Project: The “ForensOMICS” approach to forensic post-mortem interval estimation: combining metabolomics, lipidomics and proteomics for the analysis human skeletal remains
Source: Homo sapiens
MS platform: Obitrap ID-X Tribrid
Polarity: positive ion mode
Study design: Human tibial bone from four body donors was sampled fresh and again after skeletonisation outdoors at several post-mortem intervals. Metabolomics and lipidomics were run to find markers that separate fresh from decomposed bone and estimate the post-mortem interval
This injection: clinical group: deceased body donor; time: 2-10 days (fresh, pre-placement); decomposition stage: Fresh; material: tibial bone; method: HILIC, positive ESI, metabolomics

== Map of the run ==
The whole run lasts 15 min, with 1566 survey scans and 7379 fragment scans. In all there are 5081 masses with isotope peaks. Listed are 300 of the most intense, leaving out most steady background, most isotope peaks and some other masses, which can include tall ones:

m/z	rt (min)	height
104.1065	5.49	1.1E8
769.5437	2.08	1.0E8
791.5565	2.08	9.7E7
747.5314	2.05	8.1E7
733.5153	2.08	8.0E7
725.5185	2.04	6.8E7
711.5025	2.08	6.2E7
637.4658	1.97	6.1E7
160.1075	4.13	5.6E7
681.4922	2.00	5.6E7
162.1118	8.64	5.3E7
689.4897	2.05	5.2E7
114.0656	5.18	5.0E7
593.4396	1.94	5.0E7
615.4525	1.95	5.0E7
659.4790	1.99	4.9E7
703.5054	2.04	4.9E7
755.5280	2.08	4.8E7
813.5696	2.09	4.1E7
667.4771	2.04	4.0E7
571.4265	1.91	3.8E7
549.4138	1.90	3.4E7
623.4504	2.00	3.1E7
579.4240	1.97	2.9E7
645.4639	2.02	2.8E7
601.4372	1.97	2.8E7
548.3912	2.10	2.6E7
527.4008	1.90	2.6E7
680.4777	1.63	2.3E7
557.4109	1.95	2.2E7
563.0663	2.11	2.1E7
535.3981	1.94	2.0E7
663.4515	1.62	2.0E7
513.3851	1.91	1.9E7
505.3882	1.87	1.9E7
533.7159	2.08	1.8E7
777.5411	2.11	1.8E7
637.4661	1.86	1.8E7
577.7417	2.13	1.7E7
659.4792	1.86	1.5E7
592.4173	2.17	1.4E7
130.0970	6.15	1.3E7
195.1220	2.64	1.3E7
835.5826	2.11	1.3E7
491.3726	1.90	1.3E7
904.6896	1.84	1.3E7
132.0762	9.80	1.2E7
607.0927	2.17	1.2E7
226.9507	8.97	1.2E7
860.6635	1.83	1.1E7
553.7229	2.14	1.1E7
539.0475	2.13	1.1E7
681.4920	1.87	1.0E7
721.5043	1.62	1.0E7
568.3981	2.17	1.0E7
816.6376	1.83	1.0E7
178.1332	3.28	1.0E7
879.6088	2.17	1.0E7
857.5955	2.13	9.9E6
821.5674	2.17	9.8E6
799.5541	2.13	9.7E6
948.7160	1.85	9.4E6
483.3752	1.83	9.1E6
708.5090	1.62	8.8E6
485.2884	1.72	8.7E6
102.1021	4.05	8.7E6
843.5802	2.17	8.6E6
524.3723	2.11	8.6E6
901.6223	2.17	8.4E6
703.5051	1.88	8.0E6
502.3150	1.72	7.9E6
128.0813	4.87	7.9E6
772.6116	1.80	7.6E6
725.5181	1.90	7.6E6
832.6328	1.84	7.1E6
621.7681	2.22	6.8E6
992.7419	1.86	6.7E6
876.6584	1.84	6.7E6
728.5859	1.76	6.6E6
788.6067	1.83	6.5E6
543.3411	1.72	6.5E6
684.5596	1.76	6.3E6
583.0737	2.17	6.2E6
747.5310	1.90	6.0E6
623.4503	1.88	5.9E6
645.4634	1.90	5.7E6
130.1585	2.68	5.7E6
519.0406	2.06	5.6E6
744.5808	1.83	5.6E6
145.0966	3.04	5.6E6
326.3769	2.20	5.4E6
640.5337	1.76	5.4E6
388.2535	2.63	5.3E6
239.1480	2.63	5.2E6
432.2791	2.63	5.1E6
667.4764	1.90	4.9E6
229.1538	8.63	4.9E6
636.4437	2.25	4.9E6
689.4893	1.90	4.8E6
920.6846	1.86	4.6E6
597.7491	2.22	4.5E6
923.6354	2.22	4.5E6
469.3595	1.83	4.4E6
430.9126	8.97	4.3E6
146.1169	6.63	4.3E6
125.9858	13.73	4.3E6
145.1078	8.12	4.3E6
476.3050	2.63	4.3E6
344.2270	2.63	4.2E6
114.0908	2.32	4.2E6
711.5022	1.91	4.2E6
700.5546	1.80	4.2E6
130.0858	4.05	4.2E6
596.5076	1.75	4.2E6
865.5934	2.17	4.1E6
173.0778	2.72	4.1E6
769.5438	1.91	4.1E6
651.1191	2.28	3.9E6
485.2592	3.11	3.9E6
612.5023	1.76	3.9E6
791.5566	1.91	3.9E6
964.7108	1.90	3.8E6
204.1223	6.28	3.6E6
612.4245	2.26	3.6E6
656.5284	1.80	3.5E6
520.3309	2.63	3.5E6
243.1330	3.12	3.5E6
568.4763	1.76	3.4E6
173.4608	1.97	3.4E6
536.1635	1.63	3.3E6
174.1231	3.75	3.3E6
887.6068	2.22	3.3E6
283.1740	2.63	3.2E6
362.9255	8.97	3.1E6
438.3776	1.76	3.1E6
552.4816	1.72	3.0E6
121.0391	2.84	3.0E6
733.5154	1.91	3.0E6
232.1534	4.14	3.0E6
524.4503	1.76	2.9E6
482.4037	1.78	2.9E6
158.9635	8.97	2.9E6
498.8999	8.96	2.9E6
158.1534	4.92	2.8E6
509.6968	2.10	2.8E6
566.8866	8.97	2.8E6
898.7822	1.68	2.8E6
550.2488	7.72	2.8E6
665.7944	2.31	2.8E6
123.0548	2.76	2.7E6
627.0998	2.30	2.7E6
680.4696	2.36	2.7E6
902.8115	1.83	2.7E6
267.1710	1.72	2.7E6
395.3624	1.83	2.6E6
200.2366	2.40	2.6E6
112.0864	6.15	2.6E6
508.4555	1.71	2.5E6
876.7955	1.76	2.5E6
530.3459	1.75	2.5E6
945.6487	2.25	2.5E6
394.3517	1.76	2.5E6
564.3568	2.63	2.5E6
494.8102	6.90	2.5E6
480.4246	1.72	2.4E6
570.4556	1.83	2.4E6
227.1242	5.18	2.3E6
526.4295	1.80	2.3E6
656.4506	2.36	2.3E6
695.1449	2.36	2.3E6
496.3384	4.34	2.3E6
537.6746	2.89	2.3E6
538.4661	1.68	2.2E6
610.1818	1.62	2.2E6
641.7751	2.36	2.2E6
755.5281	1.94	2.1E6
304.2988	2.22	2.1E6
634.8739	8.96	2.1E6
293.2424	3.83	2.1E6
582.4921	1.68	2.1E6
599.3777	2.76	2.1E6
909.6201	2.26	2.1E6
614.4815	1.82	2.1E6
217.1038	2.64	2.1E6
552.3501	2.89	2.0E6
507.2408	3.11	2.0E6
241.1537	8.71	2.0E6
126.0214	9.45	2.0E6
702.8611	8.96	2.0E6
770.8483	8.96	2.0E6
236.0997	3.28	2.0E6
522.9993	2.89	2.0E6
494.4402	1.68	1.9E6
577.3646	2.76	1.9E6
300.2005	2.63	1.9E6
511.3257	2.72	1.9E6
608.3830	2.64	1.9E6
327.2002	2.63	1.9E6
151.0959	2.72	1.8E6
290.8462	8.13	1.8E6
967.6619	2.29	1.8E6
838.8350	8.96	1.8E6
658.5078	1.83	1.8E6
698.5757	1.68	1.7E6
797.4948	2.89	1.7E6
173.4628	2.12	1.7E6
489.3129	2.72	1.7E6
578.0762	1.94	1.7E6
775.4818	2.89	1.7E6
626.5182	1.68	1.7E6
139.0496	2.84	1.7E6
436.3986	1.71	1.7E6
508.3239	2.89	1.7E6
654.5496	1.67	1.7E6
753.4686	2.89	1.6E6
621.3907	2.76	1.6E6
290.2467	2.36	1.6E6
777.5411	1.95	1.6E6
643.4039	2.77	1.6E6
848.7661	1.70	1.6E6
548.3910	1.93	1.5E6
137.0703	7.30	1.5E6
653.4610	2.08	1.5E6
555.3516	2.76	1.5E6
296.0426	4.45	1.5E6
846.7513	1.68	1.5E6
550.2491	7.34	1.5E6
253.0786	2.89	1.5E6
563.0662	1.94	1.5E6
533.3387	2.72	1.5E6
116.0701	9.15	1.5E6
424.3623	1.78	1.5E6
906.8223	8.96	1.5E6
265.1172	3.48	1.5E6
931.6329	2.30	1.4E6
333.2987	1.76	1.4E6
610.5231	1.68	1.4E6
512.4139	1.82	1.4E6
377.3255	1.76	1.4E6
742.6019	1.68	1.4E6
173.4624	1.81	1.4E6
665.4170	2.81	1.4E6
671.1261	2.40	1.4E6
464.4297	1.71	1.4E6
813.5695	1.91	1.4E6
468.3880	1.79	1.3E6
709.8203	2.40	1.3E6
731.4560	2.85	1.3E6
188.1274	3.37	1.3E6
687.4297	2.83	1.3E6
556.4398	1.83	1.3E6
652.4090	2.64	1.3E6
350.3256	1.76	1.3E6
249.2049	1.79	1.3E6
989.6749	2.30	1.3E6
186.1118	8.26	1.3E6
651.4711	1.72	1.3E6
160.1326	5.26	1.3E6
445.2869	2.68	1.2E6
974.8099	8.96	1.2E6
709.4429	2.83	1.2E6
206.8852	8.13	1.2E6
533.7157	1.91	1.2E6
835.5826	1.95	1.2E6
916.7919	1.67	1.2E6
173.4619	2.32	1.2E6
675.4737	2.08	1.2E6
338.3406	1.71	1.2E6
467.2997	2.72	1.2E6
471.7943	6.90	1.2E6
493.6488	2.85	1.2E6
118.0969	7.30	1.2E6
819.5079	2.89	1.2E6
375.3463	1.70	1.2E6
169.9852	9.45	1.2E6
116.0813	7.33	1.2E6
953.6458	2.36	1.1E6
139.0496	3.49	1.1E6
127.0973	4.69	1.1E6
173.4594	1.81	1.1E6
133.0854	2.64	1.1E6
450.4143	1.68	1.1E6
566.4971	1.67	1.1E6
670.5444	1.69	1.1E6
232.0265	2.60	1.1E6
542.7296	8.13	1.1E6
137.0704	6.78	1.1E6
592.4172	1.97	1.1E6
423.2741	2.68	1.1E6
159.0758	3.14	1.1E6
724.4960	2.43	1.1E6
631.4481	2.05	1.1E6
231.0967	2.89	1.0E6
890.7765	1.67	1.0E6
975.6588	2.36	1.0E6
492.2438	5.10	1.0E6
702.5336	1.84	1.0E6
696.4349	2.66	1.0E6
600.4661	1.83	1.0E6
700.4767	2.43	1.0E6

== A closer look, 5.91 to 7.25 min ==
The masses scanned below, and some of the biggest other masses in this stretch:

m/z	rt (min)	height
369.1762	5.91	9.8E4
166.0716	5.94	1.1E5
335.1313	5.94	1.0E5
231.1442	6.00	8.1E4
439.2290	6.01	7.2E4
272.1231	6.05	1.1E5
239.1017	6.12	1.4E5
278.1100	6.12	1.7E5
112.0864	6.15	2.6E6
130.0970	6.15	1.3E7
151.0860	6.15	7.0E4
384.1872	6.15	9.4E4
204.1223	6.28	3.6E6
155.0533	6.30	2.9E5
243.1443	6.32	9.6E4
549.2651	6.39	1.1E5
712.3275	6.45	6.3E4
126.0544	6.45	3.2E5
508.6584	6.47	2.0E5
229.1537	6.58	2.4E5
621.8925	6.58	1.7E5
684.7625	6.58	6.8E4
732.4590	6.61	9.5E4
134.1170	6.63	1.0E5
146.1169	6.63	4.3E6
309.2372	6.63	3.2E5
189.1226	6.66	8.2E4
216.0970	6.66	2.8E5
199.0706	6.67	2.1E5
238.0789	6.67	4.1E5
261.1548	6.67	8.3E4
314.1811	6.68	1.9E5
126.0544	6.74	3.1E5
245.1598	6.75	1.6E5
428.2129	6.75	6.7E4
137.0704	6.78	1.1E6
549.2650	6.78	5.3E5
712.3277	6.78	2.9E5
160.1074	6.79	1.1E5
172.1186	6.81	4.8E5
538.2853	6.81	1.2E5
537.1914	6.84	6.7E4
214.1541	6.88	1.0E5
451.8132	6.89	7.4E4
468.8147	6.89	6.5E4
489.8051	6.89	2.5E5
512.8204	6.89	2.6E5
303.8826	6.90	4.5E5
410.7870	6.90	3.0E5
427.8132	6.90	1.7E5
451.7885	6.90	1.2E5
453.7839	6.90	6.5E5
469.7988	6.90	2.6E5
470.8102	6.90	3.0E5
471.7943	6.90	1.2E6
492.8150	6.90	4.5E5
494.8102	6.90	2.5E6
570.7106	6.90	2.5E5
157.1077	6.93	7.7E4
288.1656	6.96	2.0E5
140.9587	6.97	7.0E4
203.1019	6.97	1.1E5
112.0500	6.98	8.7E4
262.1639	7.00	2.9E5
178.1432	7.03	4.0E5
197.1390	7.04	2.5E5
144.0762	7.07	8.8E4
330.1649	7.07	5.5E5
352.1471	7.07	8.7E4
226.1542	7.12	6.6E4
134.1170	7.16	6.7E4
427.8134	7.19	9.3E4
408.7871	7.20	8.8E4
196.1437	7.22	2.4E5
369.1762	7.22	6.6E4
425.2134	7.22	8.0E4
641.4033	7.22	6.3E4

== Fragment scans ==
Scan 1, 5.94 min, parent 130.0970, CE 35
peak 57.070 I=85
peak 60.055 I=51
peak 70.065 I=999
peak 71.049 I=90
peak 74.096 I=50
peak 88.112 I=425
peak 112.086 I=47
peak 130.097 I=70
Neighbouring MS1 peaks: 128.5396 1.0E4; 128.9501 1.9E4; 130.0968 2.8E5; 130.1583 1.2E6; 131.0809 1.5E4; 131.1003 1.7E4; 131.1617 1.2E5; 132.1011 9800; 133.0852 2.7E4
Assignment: Ion C5H12N3O+, likely [M+H]+ of C5H11N3O; structure open. The spectrum may be mixed.
Assigned peaks: 130.097 C5H12N3O+ (precursor) | 112.086 C5H10N3+ loss of H2O | 74.096 C4H12N+ loss of CN2O | 71.049 C4H7O+ loss of CH5N3 | 70.065 C4H8N+ loss of CH4N2O | 57.070 C4H9+ loss of CH3N3O
Chance of each structure for C5H11N3O [M+H]+: 0.30 4-guanidinobutanal, N=C(N)NCCCC=O | 0.15 2-hydroxypyrrolidine-1-carboximidamide, N=C(N)N1CCCC1O | 0.55 not listed

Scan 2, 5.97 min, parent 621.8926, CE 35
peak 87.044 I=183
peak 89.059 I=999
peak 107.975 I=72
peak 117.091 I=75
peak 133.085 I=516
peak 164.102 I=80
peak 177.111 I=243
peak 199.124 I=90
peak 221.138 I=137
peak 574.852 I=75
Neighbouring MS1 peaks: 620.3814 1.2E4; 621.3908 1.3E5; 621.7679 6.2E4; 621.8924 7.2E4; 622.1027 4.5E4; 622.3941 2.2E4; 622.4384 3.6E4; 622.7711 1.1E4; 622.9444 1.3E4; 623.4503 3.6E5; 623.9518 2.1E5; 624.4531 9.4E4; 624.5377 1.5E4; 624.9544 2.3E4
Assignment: Not annotated. The spectrum may be mixed.

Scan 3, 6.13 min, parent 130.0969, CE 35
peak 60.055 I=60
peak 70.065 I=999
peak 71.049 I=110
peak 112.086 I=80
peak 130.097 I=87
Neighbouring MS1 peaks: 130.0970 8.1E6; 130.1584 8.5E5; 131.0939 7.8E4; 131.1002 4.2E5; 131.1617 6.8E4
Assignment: Ion C5H12N3O+, likely [M+H]+ of C5H11N3O; structure open.
Assigned peaks: 130.097 C5H12N3O+ (precursor) | 112.086 C5H10N3+ loss of H2O | 71.049 C4H7O+ loss of CH5N3 | 70.065 C4H8N+ loss of CH4N2O
Chance of each structure for C5H11N3O [M+H]+: 0.30 4-guanidinobutanal, N=C(N)NCCCC=O | 0.15 2-hydroxypyrrolidine-1-carboximidamide, N=C(N)N1CCCC1O | 0.55 not listed

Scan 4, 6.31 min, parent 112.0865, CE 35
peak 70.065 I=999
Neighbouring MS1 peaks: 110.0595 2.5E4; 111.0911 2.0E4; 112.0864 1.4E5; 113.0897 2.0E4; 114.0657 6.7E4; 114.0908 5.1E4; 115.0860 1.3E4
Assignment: This mass peaks at the same time as that of scan 1, and the two masses fit one molecule, C5H11N3O, as [M+H]+ there and [M+H-H2O]+ here. So this ion is probably C5H10N3+.
Assigned peaks: 70.065 C4H8N+ loss of CH2N2

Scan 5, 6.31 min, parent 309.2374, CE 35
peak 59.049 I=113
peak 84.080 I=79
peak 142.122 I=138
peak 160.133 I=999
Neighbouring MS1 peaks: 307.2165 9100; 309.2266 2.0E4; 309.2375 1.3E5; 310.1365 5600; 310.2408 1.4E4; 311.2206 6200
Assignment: Ion C14H33N2O5+, likely [M+H]+ of C14H32N2O5; structure open.
Assigned peaks: 160.133 C8H18NO2+ | 142.122 C8H16NO+ | 84.080 C5H10N+ | 59.049 C3H7O+
Chance of each structure for C14H32N2O5 [M+H]+: 0.12 CC(O)CN(CC[N+]([O-])(CC(C)O)CC(C)O)CC(C)O (in silico) | 0.06 CC(O)CN(CCN(CC(C)O)CC(O)CO)CC(C)O (in silico) | 0.82 not listed

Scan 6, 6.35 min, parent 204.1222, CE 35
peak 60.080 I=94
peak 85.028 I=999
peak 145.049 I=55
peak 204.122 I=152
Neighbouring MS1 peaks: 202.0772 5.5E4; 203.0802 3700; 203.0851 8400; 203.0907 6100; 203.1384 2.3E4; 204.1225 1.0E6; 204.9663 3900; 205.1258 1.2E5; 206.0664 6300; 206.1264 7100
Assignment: Level 2: Acetylcarnitine | C9H17NO4 | [M+H]+ | CC(=O)OC(CC(=O)[O-])C[N+](C)(C)C.
Assigned peaks: 204.122 C9H18NO4+ (precursor) | 145.049 C6H9O4+ loss of C3H9N | 85.028 C4H5O2+ acylcarnitine marker | 60.080 C3H10N+ protonated trimethylamine

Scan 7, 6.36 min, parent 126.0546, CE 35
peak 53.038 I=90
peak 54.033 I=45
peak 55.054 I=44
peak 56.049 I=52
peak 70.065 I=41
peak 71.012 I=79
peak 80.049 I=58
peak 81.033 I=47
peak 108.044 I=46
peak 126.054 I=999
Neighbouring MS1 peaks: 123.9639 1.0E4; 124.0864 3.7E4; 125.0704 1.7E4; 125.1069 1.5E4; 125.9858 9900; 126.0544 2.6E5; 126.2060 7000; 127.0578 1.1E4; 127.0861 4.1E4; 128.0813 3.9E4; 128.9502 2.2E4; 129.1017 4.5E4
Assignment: Ion C6H8NO2+, likely [M+H]+ of C6H7NO2; structure open.
Assigned peaks: 126.054 C6H8NO2+ (precursor) | 108.044 C6H6NO+ loss of H2O | 81.033 C5H5O+ loss of CH3NO | 80.049 C5H6N+ loss of CH2O2 | 71.012 C3H3O2+ loss of C3H5N | 70.065 C4H8N+ loss of C2O2 | 56.049 C3H6N+ loss of C3H2O2 | 55.054 C4H7+ loss of C2HNO2 | 54.033 C3H4N+ loss of C3H4O2 | 53.038 C4H5+ loss of C2H3NO2
Chance of each structure for C6H7NO2 [M+H]+: 0.06 2-methyl-4H-1,4-oxazepin-5-one, CC1=CNC(=O)C=CO1 | 0.04 Cc1occc(=O)c1N (in silico) | 0.03 Cc1c(N)occc1=O (in silico) | 0.87 not listed

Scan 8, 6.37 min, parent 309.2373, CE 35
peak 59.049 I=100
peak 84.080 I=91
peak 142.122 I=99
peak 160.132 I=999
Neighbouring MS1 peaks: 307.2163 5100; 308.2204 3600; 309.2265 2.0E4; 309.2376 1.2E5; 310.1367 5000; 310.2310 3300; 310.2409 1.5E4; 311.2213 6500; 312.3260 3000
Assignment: Ion C14H33N2O5+, likely [M+H]+ of C14H32N2O5; structure open. Likely class: Organonitrogen compounds.
Assigned peaks: 160.132 C8H18NO2+ | 142.122 C8H16NO+ | 84.080 C5H10N+ | 59.049 C3H7O+
Chance of each structure for C14H32N2O5 [M+H]+: 0.12 CC(O)CN(CC[N+]([O-])(CC(C)O)CC(C)O)CC(C)O (in silico) | 0.06 CC(O)CN(CCN(CC(C)O)CC(O)CO)CC(C)O (in silico) | 0.82 not listed

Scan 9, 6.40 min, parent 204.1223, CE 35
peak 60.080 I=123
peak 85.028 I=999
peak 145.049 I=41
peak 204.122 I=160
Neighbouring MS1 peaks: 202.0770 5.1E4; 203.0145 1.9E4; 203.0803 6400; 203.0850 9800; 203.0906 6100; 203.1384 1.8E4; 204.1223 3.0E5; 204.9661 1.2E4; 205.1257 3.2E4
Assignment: Neutral formula C9H17NO4 ([M+H]+); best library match Acetylcarnitine, SMILES CC(=O)OC(CC(=O)[O-])C[N+](C)(C)C. Isomers are not excluded. Class: Fatty Acyls.
Assigned peaks: 204.122 C9H18NO4+ (precursor) | 145.049 C6H9O4+ loss of C3H9N | 85.028 C4H5O2+ acylcarnitine marker | 60.080 C3H10N+ protonated trimethylamine

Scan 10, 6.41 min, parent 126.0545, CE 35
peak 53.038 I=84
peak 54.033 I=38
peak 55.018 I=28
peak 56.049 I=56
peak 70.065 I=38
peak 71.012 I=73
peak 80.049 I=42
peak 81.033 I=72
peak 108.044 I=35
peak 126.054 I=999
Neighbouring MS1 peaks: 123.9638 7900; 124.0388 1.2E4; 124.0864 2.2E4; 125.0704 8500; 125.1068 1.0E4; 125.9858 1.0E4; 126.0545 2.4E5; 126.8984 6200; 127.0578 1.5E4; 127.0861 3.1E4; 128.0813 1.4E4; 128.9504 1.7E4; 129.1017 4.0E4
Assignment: Ion C6H8NO2+, likely [M+H]+ of C6H7NO2; structure open.
Assigned peaks: 126.054 C6H8NO2+ (precursor) | 108.044 C6H6NO+ loss of H2O | 81.033 C5H5O+ loss of CH3NO | 80.049 C5H6N+ loss of CH2O2 | 71.012 C3H3O2+ loss of C3H5N | 70.065 C4H8N+ loss of C2O2 | 56.049 C3H6N+ loss of C3H2O2 | 55.018 C3H3O+ loss of C3H5NO | 54.033 C3H4N+ loss of C3H4O2 | 53.038 C4H5+ loss of C2H3NO2
Chance of each structure for C6H7NO2 [M+H]+: 0.06 2-methyl-4H-1,4-oxazepin-5-one, CC1=CNC(=O)C=CO1 | 0.04 Cc1occc(=O)c1N (in silico) | 0.03 Cc1c(N)occc1=O (in silico) | 0.87 not listed

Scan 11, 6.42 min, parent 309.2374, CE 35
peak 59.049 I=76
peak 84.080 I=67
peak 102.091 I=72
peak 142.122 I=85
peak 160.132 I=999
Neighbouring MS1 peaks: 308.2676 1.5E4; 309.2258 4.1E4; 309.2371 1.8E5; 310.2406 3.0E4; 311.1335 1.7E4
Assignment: Ion C14H33N2O5+, likely [M+H]+ of C14H32N2O5; structure open. Likely class: Organonitrogen compounds.
Assigned peaks: 160.132 C8H18NO2+ | 142.122 C8H16NO+ | 102.091 C5H12NO+ | 84.080 C5H10N+ | 59.049 C3H7O+
Chance of each structure for C14H32N2O5 [M+H]+: 0.12 CC(O)CN(CC[N+]([O-])(CC(C)O)CC(C)O)CC(C)O (in silico) | 0.06 CC(O)CN(CCN(CC(C)O)CC(O)CO)CC(C)O (in silico) | 0.82 not listed

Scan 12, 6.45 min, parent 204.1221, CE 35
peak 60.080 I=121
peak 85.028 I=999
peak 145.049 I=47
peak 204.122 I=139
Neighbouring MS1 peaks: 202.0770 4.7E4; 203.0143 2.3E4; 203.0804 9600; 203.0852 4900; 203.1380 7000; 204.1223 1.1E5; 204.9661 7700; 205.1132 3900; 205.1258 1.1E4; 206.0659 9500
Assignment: The ion is C9H18NO4+. Likely class: Carboxylic acids and derivatives.
Assigned peaks: 204.122 C9H18NO4+ (precursor) | 145.049 C6H9O4+ loss of C3H9N | 85.028 C4H5O2+ | 60.080 C3H10N+

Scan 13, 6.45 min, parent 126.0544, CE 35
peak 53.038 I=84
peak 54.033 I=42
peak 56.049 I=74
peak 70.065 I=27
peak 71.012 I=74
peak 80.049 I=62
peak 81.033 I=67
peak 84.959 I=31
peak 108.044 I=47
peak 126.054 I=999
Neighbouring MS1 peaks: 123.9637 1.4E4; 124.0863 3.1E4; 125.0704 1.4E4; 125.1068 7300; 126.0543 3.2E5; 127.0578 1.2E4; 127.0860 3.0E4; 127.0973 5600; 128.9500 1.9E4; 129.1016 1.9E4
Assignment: Ion C6H8NO2+, likely [M+H]+ of C6H7NO2; structure open.
Assigned peaks: 126.054 C6H8NO2+ (precursor) | 108.044 C6H6NO+ loss of H2O | 81.033 C5H5O+ loss of CH3NO | 80.049 C5H6N+ loss of CH2O2 | 71.012 C3H3O2+ loss of C3H5N | 70.065 C4H8N+ loss of C2O2 | 56.049 C3H6N+ loss of C3H2O2 | 54.033 C3H4N+ loss of C3H4O2 | 53.038 C4H5+ loss of C2H3NO2
Chance of each structure for C6H7NO2 [M+H]+: 0.06 2-methyl-4H-1,4-oxazepin-5-one, CC1=CNC(=O)C=CO1 | 0.04 Cc1occc(=O)c1N (in silico) | 0.03 Cc1c(N)occc1=O (in silico) | 0.87 not listed

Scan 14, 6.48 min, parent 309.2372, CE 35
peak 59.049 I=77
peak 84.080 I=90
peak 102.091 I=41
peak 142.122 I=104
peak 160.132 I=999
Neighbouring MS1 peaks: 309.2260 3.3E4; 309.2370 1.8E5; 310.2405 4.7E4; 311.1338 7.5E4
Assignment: Ion C14H33N2O5+, likely [M+H]+ of C14H32N2O5; structure open. Likely class: Organonitrogen compounds.
Assigned peaks: 160.132 C8H18NO2+ | 142.122 C8H16NO+ | 102.091 C5H12NO+ | 84.080 C5H10N+ | 59.049 C3H7O+
Chance of each structure for C14H32N2O5 [M+H]+: 0.12 CC(O)CN(CC[N+]([O-])(CC(C)O)CC(C)O)CC(C)O (in silico) | 0.06 CC(O)CN(CCN(CC(C)O)CC(O)CO)CC(C)O (in silico) | 0.82 not listed

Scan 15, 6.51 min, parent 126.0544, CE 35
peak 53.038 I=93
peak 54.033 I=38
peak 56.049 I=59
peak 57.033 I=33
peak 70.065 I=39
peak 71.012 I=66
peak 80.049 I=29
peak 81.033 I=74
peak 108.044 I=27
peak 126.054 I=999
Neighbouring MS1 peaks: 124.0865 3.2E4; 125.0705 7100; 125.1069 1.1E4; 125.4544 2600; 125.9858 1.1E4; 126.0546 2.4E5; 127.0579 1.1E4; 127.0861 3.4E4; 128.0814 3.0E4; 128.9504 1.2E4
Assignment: Ion C6H8NO2+, likely [M+H]+ of C6H7NO2; structure open.
Assigned peaks: 126.054 C6H8NO2+ (precursor) | 108.044 C6H6NO+ loss of H2O | 81.033 C5H5O+ loss of CH3NO | 80.049 C5H6N+ loss of CH2O2 | 71.012 C3H3O2+ loss of C3H5N | 70.065 C4H8N+ loss of C2O2 | 57.033 C3H5O+ loss of C3H3NO | 56.049 C3H6N+ loss of C3H2O2 | 54.033 C3H4N+ loss of C3H4O2 | 53.038 C4H5+ loss of C2H3NO2
Chance of each structure for C6H7NO2 [M+H]+: 0.06 2-methyl-4H-1,4-oxazepin-5-one, CC1=CNC(=O)C=CO1 | 0.04 Cc1occc(=O)c1N (in silico) | 0.03 Cc1c(N)occc1=O (in silico) | 0.87 not listed

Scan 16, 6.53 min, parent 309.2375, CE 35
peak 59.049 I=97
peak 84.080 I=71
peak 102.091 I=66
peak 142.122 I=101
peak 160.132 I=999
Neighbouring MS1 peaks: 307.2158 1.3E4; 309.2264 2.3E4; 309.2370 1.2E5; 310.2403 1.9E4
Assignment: Ion C14H33N2O5+, likely [M+H]+ of C14H32N2O5; structure open. Likely class: Organonitrogen compounds.
Assigned peaks: 160.132 C8H18NO2+ | 142.122 C8H16NO+ | 102.091 C5H12NO+ | 84.080 C5H10N+ | 59.049 C3H7O+
Chance of each structure for C14H32N2O5 [M+H]+: 0.12 CC(O)CN(CC[N+]([O-])(CC(C)O)CC(C)O)CC(C)O (in silico) | 0.06 CC(O)CN(CCN(CC(C)O)CC(O)CO)CC(C)O (in silico) | 0.82 not listed

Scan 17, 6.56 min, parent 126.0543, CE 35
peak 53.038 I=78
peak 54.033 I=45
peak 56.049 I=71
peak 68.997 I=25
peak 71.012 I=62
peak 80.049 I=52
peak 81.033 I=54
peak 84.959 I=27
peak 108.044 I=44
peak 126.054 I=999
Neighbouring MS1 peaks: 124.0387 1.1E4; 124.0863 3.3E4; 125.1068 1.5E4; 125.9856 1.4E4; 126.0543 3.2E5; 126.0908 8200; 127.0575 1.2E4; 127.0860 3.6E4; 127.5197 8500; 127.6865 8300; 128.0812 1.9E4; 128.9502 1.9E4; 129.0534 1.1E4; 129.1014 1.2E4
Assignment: Ion C6H8NO2+, likely [M+H]+ of C6H7NO2; structure open.
Assigned peaks: 126.054 C6H8NO2+ (precursor) | 108.044 C6H6NO+ loss of H2O | 81.033 C5H5O+ loss of CH3NO | 80.049 C5H6N+ loss of CH2O2 | 71.012 C3H3O2+ loss of C3H5N | 68.997 C3HO2+ loss of C3H7N | 56.049 C3H6N+ loss of C3H2O2 | 54.033 C3H4N+ loss of C3H4O2 | 53.038 C4H5+ loss of C2H3NO2
Chance of each structure for C6H7NO2 [M+H]+: 0.06 2-methyl-4H-1,4-oxazepin-5-one, CC1=CNC(=O)C=CO1 | 0.04 Cc1occc(=O)c1N (in silico) | 0.03 Cc1c(N)occc1=O (in silico) | 0.87 not listed

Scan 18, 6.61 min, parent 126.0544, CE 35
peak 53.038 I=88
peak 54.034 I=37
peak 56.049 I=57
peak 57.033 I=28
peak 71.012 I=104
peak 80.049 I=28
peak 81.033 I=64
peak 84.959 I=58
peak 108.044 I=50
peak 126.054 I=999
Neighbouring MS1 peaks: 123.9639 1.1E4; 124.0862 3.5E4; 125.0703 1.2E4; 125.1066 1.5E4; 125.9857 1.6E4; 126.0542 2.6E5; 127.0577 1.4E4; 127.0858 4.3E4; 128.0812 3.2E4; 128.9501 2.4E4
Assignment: The ion is C6H8NO2+. May be an in-source fragment.
Assigned peaks: 126.054 C6H8NO2+ (precursor) | 108.044 C6H6NO+ loss of H2O | 81.033 C5H5O+ loss of CH3NO | 80.049 C5H6N+ loss of CH2O2 | 71.012 C3H3O2+ loss of C3H5N | 57.033 C3H5O+ loss of C3H3NO | 56.049 C3H6N+ loss of C3H2O2 | 54.034 C3H4N+ loss of C3H4O2 | 53.038 C4H5+ loss of C2H3NO2

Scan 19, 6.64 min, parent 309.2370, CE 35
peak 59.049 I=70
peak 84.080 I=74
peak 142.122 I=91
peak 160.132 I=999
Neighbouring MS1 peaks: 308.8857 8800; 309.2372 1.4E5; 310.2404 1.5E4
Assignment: Ion C14H33N2O5+, likely [M+H]+ of C14H32N2O5; structure open.
Assigned peaks: 160.132 C8H18NO2+ | 142.122 C8H16NO+ | 84.080 C5H10N+ | 59.049 C3H7O+
Chance of each structure for C14H32N2O5 [M+H]+: 0.12 CC(O)CN(CC[N+]([O-])(CC(C)O)CC(C)O)CC(C)O (in silico) | 0.06 CC(O)CN(CCN(CC(C)O)CC(O)CO)CC(C)O (in silico) | 0.82 not listed

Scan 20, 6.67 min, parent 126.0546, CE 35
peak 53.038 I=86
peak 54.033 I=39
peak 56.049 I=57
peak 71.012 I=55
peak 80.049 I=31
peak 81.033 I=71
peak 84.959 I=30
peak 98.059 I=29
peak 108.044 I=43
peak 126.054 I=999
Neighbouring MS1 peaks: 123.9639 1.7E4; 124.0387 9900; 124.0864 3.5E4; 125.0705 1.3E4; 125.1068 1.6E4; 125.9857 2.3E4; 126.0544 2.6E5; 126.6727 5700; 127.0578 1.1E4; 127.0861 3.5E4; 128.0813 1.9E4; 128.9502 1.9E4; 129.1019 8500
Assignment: The ion is C6H8NO2+. May be an in-source fragment.
Assigned peaks: 126.054 C6H8NO2+ (precursor) | 108.044 C6H6NO+ loss of H2O | 98.059 C5H8NO+ loss of CO | 81.033 C5H5O+ loss of CH3NO | 80.049 C5H6N+ loss of CH2O2 | 71.012 C3H3O2+ loss of C3H5N | 56.049 C3H6N+ loss of C3H2O2 | 54.033 C3H4N+ loss of C3H4O2 | 53.038 C4H5+ loss of C2H3NO2

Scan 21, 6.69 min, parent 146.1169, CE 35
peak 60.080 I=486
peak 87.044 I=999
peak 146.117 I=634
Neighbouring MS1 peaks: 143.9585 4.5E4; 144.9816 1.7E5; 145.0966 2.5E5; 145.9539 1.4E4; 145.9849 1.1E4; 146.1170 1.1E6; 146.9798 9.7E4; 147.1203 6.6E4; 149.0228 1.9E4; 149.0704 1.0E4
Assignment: The ion is C7H16NO2+.
Assigned peaks: 146.117 C7H16NO2+ (precursor) | 87.044 C4H7O2+ loss of C3H9N | 60.080 C3H10N+ loss of C4H6O2

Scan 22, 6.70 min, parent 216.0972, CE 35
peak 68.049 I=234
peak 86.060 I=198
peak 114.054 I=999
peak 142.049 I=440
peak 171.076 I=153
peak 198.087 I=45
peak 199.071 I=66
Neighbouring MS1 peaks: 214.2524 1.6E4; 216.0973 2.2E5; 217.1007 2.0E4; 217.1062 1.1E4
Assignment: Ion C8H14N3O4+, likely [M+H]+ of C8H13N3O4; structure open. Likely class: Carboxylic acids and derivatives.
Assigned peaks: 199.071 C8H11N2O4+ loss of NH3 | 198.087 C8H12N3O3+ loss of H2O | 171.076 C7H11N2O3+ loss of CH3NO | 142.049 C6H8NO3+ loss of C2H6N2O | 114.054 C5H8NO2+ | 86.060 C4H8NO+ | 68.049 C4H6N+
Chance of each structure for C8H13N3O4 [M+H]+: 0.12 NC(=O)CNC(=O)C1CC(O)CN1C=O (in silico) | 0.04 NC(=O)CNC(=O)CN1CC(O)CC1=O | 0.84 not listed

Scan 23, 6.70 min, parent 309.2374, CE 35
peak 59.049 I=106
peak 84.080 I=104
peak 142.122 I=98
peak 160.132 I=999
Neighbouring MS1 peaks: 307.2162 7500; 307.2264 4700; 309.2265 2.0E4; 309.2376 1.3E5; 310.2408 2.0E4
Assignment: Ion C14H33N2O5+, likely [M+H]+ of C14H32N2O5; structure open. Likely class: Organonitrogen compounds.
Assigned peaks: 160.132 C8H18NO2+ | 142.122 C8H16NO+ | 84.080 C5H10N+ | 59.049 C3H7O+
Chance of each structure for C14H32N2O5 [M+H]+: 0.12 CC(O)CN(CC[N+]([O-])(CC(C)O)CC(C)O)CC(C)O (in silico) | 0.06 CC(O)CN(CCN(CC(C)O)CC(O)CO)CC(C)O (in silico) | 0.82 not listed

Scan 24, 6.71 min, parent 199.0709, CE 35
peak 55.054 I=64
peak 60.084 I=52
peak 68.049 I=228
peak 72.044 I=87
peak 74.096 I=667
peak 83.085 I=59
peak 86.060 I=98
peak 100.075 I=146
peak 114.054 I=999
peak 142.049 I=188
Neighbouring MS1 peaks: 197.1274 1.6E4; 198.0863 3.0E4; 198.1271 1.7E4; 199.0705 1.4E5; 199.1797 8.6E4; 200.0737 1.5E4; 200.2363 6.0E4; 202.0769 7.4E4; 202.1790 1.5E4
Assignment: Appears at about the same time as scan 22, and the two masses fit one molecule, C8H13N3O4, as [M+H]+ there and [M+H-NH3]+ here. So this ion is probably C8H11N2O4+.
Assigned peaks: 142.049 C6H8NO3+ loss of C2H3NO | 114.054 C5H8NO2+ loss of C3H3NO2 | 100.075 C5H10NO+ loss of C3HNO3 | 86.060 C4H8NO+ | 83.085 C6H11+ | 72.044 C3H6NO+ | 68.049 C4H6N+ | 55.054 C4H7+

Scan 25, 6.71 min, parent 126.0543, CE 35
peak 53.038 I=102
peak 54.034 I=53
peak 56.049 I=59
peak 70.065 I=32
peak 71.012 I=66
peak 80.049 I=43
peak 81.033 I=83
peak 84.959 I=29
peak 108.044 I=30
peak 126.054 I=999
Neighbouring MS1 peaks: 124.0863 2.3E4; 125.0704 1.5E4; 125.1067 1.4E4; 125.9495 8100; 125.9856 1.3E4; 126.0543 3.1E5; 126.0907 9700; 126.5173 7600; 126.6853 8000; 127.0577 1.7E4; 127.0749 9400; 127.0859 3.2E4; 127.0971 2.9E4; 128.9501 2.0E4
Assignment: The ion is C6H8NO2+. May be an in-source fragment.
Assigned peaks: 126.054 C6H8NO2+ (precursor) | 108.044 C6H6NO+ loss of H2O | 81.033 C5H5O+ loss of CH3NO | 80.049 C5H6N+ loss of CH2O2 | 71.012 C3H3O2+ loss of C3H5N | 70.065 C4H8N+ loss of C2O2 | 56.049 C3H6N+ loss of C3H2O2 | 54.034 C3H4N+ loss of C3H4O2 | 53.038 C4H5+ loss of C2H3NO2

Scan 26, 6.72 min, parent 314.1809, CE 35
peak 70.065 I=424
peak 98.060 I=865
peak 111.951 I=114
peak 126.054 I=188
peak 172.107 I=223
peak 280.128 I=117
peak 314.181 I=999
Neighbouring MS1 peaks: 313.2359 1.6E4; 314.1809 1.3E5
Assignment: Ion C13H24N5O4+, likely [M+H]+ of C13H23N5O4; structure open.
Assigned peaks: 314.181 C13H24N5O4+ (precursor) | 172.107 C7H14N3O2+ | 126.054 C6H8NO2+ | 98.060 C5H8NO+ | 70.065 C4H8N+
Chance of each structure for C13H23N5O4 [M+H]+: 0.15 COC(=O)C(CCCN=C(N)N)NC(=O)C1CCCN1C=O (in silico) | 0.85 not listed

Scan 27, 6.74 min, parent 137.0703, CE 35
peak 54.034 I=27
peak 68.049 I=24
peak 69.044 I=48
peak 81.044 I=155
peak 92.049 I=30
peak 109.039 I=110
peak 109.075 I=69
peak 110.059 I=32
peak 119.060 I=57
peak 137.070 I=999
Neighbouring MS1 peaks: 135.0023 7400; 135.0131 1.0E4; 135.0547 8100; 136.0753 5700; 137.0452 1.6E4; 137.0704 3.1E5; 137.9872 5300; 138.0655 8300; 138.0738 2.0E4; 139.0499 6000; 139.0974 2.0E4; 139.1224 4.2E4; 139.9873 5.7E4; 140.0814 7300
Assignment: The ion is C7H9N2O+.
Assigned peaks: 137.070 C7H9N2O+ (precursor) | 119.060 C7H7N2+ loss of H2O | 110.059 C6H8NO+ loss of HCN | 109.075 C6H9N2+ loss of CO | 109.039 C5H5N2O+ loss of C2H4 | 92.049 C6H6N+ loss of CH3NO | 81.044 C4H5N2+ loss of C3H4O | 69.044 C3H5N2+ loss of C4H4O | 68.049 C4H6N+ loss of C3H3NO | 54.034 C3H4N+ loss of C4H5NO

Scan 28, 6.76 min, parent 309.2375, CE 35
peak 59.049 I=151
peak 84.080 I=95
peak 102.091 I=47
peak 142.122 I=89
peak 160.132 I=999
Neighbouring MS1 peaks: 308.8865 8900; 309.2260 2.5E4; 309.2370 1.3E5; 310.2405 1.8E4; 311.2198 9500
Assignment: Ion C14H33N2O5+, likely [M+H]+ of C14H32N2O5; structure open.
Assigned peaks: 160.132 C8H18NO2+ | 142.122 C8H16NO+ | 102.091 C5H12NO+ | 84.080 C5H10N+ | 59.049 C3H7O+
Chance of each structure for C14H32N2O5 [M+H]+: 0.12 CC(O)CN(CC[N+]([O-])(CC(C)O)CC(C)O)CC(C)O (in silico) | 0.06 CC(O)CN(CCN(CC(C)O)CC(O)CO)CC(C)O (in silico) | 0.82 not listed

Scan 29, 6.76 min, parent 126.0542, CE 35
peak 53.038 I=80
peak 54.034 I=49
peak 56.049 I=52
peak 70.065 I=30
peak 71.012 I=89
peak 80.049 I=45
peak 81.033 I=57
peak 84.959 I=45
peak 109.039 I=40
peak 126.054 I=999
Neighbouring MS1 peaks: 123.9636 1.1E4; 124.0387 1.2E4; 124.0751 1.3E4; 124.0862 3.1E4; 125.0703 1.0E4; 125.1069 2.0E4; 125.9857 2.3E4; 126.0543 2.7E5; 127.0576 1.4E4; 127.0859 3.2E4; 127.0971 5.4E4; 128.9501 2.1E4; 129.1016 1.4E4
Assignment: The ion is C6H8NO2+. May be an in-source fragment.
Assigned peaks: 126.054 C6H8NO2+ (precursor) | 81.033 C5H5O+ loss of CH3NO | 80.049 C5H6N+ loss of CH2O2 | 71.012 C3H3O2+ loss of C3H5N | 70.065 C4H8N+ loss of C2O2 | 56.049 C3H6N+ loss of C3H2O2 | 54.034 C3H4N+ loss of C3H4O2 | 53.038 C4H5+ loss of C2H3NO2

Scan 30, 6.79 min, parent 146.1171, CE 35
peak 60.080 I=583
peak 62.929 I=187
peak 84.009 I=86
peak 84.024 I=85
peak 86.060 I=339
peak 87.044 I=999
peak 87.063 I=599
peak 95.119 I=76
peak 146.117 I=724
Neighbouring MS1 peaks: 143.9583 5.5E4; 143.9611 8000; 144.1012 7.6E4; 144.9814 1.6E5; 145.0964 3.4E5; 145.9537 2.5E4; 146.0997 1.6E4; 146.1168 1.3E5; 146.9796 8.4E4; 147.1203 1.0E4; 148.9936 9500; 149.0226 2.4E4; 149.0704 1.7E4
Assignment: The ion is C7H16NO2+.
Assigned peaks: 146.117 C7H16NO2+ (precursor) | 87.044 C4H7O2+ loss of C3H9N | 86.060 C4H8NO+ loss of C3H8O | 60.080 C3H10N+ loss of C4H6O2

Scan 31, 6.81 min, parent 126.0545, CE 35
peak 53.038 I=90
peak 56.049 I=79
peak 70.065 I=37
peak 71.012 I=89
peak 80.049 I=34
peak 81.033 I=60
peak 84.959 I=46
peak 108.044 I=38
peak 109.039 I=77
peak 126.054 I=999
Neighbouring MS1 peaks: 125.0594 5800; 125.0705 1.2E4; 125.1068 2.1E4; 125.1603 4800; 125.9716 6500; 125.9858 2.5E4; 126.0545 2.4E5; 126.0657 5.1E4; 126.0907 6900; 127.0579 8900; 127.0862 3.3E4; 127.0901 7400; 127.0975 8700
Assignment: Ion C6H8NO2+, likely [M+H]+ of C6H7NO2; structure open.
Assigned peaks: 126.054 C6H8NO2+ (precursor) | 108.044 C6H6NO+ loss of H2O | 81.033 C5H5O+ loss of CH3NO | 80.049 C5H6N+ loss of CH2O2 | 71.012 C3H3O2+ loss of C3H5N | 70.065 C4H8N+ loss of C2O2 | 56.049 C3H6N+ loss of C3H2O2 | 53.038 C4H5+ loss of C2H3NO2
Chance of each structure for C6H7NO2 [M+H]+: 0.06 2-methyl-4H-1,4-oxazepin-5-one, CC1=CNC(=O)C=CO1 | 0.04 Cc1occc(=O)c1N (in silico) | 0.03 Cc1c(N)occc1=O (in silico) | 0.87 not listed

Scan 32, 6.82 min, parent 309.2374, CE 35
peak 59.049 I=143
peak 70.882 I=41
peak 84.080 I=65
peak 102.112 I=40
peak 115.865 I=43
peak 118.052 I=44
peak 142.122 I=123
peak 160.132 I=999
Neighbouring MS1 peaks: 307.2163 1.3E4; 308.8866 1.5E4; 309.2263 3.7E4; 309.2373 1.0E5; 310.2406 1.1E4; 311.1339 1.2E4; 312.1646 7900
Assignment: Ion C14H33N2O5+, likely [M+H]+ of C14H32N2O5; structure open.
Assigned peaks: 160.132 C8H18NO2+ | 142.122 C8H16NO+ | 84.080 C5H10N+ | 59.049 C3H7O+
Chance of each structure for C14H32N2O5 [M+H]+: 0.12 CC(O)CN(CC[N+]([O-])(CC(C)O)CC(C)O)CC(C)O (in silico) | 0.06 CC(O)CN(CCN(CC(C)O)CC(O)CO)CC(C)O (in silico) | 0.82 not listed

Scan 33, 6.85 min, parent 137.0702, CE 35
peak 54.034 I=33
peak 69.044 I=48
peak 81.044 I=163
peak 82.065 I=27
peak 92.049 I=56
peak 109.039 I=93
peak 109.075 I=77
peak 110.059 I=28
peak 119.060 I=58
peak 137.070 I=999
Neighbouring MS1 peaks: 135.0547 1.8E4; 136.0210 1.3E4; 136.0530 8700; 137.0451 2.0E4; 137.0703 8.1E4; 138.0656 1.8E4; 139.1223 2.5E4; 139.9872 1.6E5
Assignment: The ion is C7H9N2O+.
Assigned peaks: 137.070 C7H9N2O+ (precursor) | 119.060 C7H7N2+ loss of H2O | 110.059 C6H8NO+ loss of HCN | 109.075 C6H9N2+ loss of CO | 109.039 C5H5N2O+ loss of C2H4 | 92.049 C6H6N+ loss of CH3NO | 82.065 C5H8N+ loss of C2HNO | 81.044 C4H5N2+ loss of C3H4O | 69.044 C3H5N2+ loss of C4H4O | 54.034 C3H4N+ loss of C4H5NO

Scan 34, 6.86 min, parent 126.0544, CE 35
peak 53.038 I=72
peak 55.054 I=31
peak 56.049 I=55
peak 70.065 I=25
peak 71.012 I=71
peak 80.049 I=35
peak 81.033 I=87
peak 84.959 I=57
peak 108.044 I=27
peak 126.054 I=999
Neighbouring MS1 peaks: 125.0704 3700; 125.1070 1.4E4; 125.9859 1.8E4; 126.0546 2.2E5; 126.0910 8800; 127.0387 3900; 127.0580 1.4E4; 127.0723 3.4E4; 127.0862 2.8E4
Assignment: Ion C6H8NO2+, likely [M+H]+ of C6H7NO2; structure open.
Assigned peaks: 126.054 C6H8NO2+ (precursor) | 108.044 C6H6NO+ loss of H2O | 81.033 C5H5O+ loss of CH3NO | 80.049 C5H6N+ loss of CH2O2 | 71.012 C3H3O2+ loss of C3H5N | 70.065 C4H8N+ loss of C2O2 | 56.049 C3H6N+ loss of C3H2O2 | 55.054 C4H7+ loss of C2HNO2 | 53.038 C4H5+ loss of C2H3NO2
Chance of each structure for C6H7NO2 [M+H]+: 0.06 2-methyl-4H-1,4-oxazepin-5-one, CC1=CNC(=O)C=CO1 | 0.04 Cc1occc(=O)c1N (in silico) | 0.03 Cc1c(N)occc1=O (in silico) | 0.87 not listed

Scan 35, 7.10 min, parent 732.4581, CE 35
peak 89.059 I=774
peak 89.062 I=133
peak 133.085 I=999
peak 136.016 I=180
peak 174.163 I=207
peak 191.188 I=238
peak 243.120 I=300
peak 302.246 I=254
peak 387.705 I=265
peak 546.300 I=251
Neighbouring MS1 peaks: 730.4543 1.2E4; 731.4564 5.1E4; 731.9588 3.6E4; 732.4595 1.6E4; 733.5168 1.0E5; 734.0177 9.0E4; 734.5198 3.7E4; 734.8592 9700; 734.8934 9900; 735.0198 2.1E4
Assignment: Unknown. The spectrum may be mixed.

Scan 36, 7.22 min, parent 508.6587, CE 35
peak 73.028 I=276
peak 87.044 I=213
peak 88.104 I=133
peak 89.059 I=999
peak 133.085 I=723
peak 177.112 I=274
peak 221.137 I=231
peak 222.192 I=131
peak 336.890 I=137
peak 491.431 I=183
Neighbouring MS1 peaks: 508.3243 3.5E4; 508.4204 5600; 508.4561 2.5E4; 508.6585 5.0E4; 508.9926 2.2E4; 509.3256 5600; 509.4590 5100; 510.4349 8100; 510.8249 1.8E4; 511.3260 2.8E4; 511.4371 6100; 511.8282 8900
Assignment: No confident match or formula. The spectrum may be mixed.

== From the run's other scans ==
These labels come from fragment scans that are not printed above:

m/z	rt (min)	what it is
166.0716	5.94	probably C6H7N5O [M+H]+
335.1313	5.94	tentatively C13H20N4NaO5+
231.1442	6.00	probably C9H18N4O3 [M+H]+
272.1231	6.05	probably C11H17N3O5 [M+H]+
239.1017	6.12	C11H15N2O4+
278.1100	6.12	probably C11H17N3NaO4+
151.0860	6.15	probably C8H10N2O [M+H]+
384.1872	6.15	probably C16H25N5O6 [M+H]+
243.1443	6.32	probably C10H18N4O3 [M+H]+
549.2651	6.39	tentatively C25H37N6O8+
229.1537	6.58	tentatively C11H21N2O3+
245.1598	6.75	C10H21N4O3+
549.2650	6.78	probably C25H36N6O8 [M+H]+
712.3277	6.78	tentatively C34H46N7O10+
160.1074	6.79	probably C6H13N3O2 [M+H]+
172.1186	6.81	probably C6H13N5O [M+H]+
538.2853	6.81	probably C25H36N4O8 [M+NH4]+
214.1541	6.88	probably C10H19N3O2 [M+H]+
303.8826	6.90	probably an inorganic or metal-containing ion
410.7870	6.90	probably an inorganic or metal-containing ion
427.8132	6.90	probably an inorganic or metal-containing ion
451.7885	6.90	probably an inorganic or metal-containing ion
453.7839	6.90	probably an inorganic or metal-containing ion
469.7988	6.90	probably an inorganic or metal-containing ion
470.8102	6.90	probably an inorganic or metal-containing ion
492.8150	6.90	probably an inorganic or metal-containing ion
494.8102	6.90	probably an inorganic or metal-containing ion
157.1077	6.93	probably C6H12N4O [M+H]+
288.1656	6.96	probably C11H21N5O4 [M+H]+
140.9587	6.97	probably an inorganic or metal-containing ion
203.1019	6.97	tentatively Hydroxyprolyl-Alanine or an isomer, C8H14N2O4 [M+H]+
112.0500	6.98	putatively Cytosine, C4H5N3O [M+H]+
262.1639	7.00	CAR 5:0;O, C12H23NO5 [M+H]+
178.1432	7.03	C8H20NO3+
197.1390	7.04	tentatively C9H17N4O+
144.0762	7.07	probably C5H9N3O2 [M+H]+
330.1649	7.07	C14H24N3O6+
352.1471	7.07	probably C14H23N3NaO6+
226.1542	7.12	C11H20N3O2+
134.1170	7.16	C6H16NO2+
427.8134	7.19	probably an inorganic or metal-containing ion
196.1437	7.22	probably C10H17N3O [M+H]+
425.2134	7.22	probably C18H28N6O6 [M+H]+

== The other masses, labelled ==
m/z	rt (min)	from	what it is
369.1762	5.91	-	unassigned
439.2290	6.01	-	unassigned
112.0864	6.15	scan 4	C5H10N3+
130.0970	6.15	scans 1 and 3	probably C5H11N3O [M+H]+ (the spectrum may be mixed)
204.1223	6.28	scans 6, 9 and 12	putatively Acetylcarnitine, C9H17NO4 [M+H]+
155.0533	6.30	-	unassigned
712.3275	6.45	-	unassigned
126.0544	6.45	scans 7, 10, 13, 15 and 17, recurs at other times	probably C6H7NO2 [M+H]+ (perhaps background, or a peak's tail)
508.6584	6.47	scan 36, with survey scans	probably an isotope peak of 508.3240
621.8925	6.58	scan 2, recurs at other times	unassigned (perhaps background, or a peak's tail)
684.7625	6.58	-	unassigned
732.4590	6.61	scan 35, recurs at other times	unassigned (perhaps background, or a peak's tail)
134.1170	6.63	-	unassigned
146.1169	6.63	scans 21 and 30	C7H16NO2+
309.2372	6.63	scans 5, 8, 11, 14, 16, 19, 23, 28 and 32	probably C14H32N2O5 [M+H]+
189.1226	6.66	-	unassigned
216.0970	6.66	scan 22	probably C8H13N3O4 [M+H]+
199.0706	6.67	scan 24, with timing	probably [M+H-NH3]+ of the molecule that gives 216.0970 (C8H13N3O4)
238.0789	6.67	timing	probably [M+Na]+ of the molecule that gives 216.0970 (C8H13N3O4)
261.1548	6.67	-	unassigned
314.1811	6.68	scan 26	probably C13H23N5O4 [M+H]+
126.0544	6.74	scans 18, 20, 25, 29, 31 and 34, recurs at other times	probably C6H7NO2 [M+H]+ (perhaps background, or a peak's tail)
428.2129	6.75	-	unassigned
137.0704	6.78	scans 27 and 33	C7H9N2O+
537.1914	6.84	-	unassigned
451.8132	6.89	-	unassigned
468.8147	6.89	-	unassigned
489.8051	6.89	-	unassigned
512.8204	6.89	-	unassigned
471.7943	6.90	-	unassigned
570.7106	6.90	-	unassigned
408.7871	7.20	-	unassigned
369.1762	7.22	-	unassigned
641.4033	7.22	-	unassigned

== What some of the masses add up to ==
- At 6.66 min, 3 masses probably come from one molecule, C8H13N3O4: 216.0970 [M+H]+, 238.0789 [M+Na]+ and 199.0706 [M+H-NH3]+.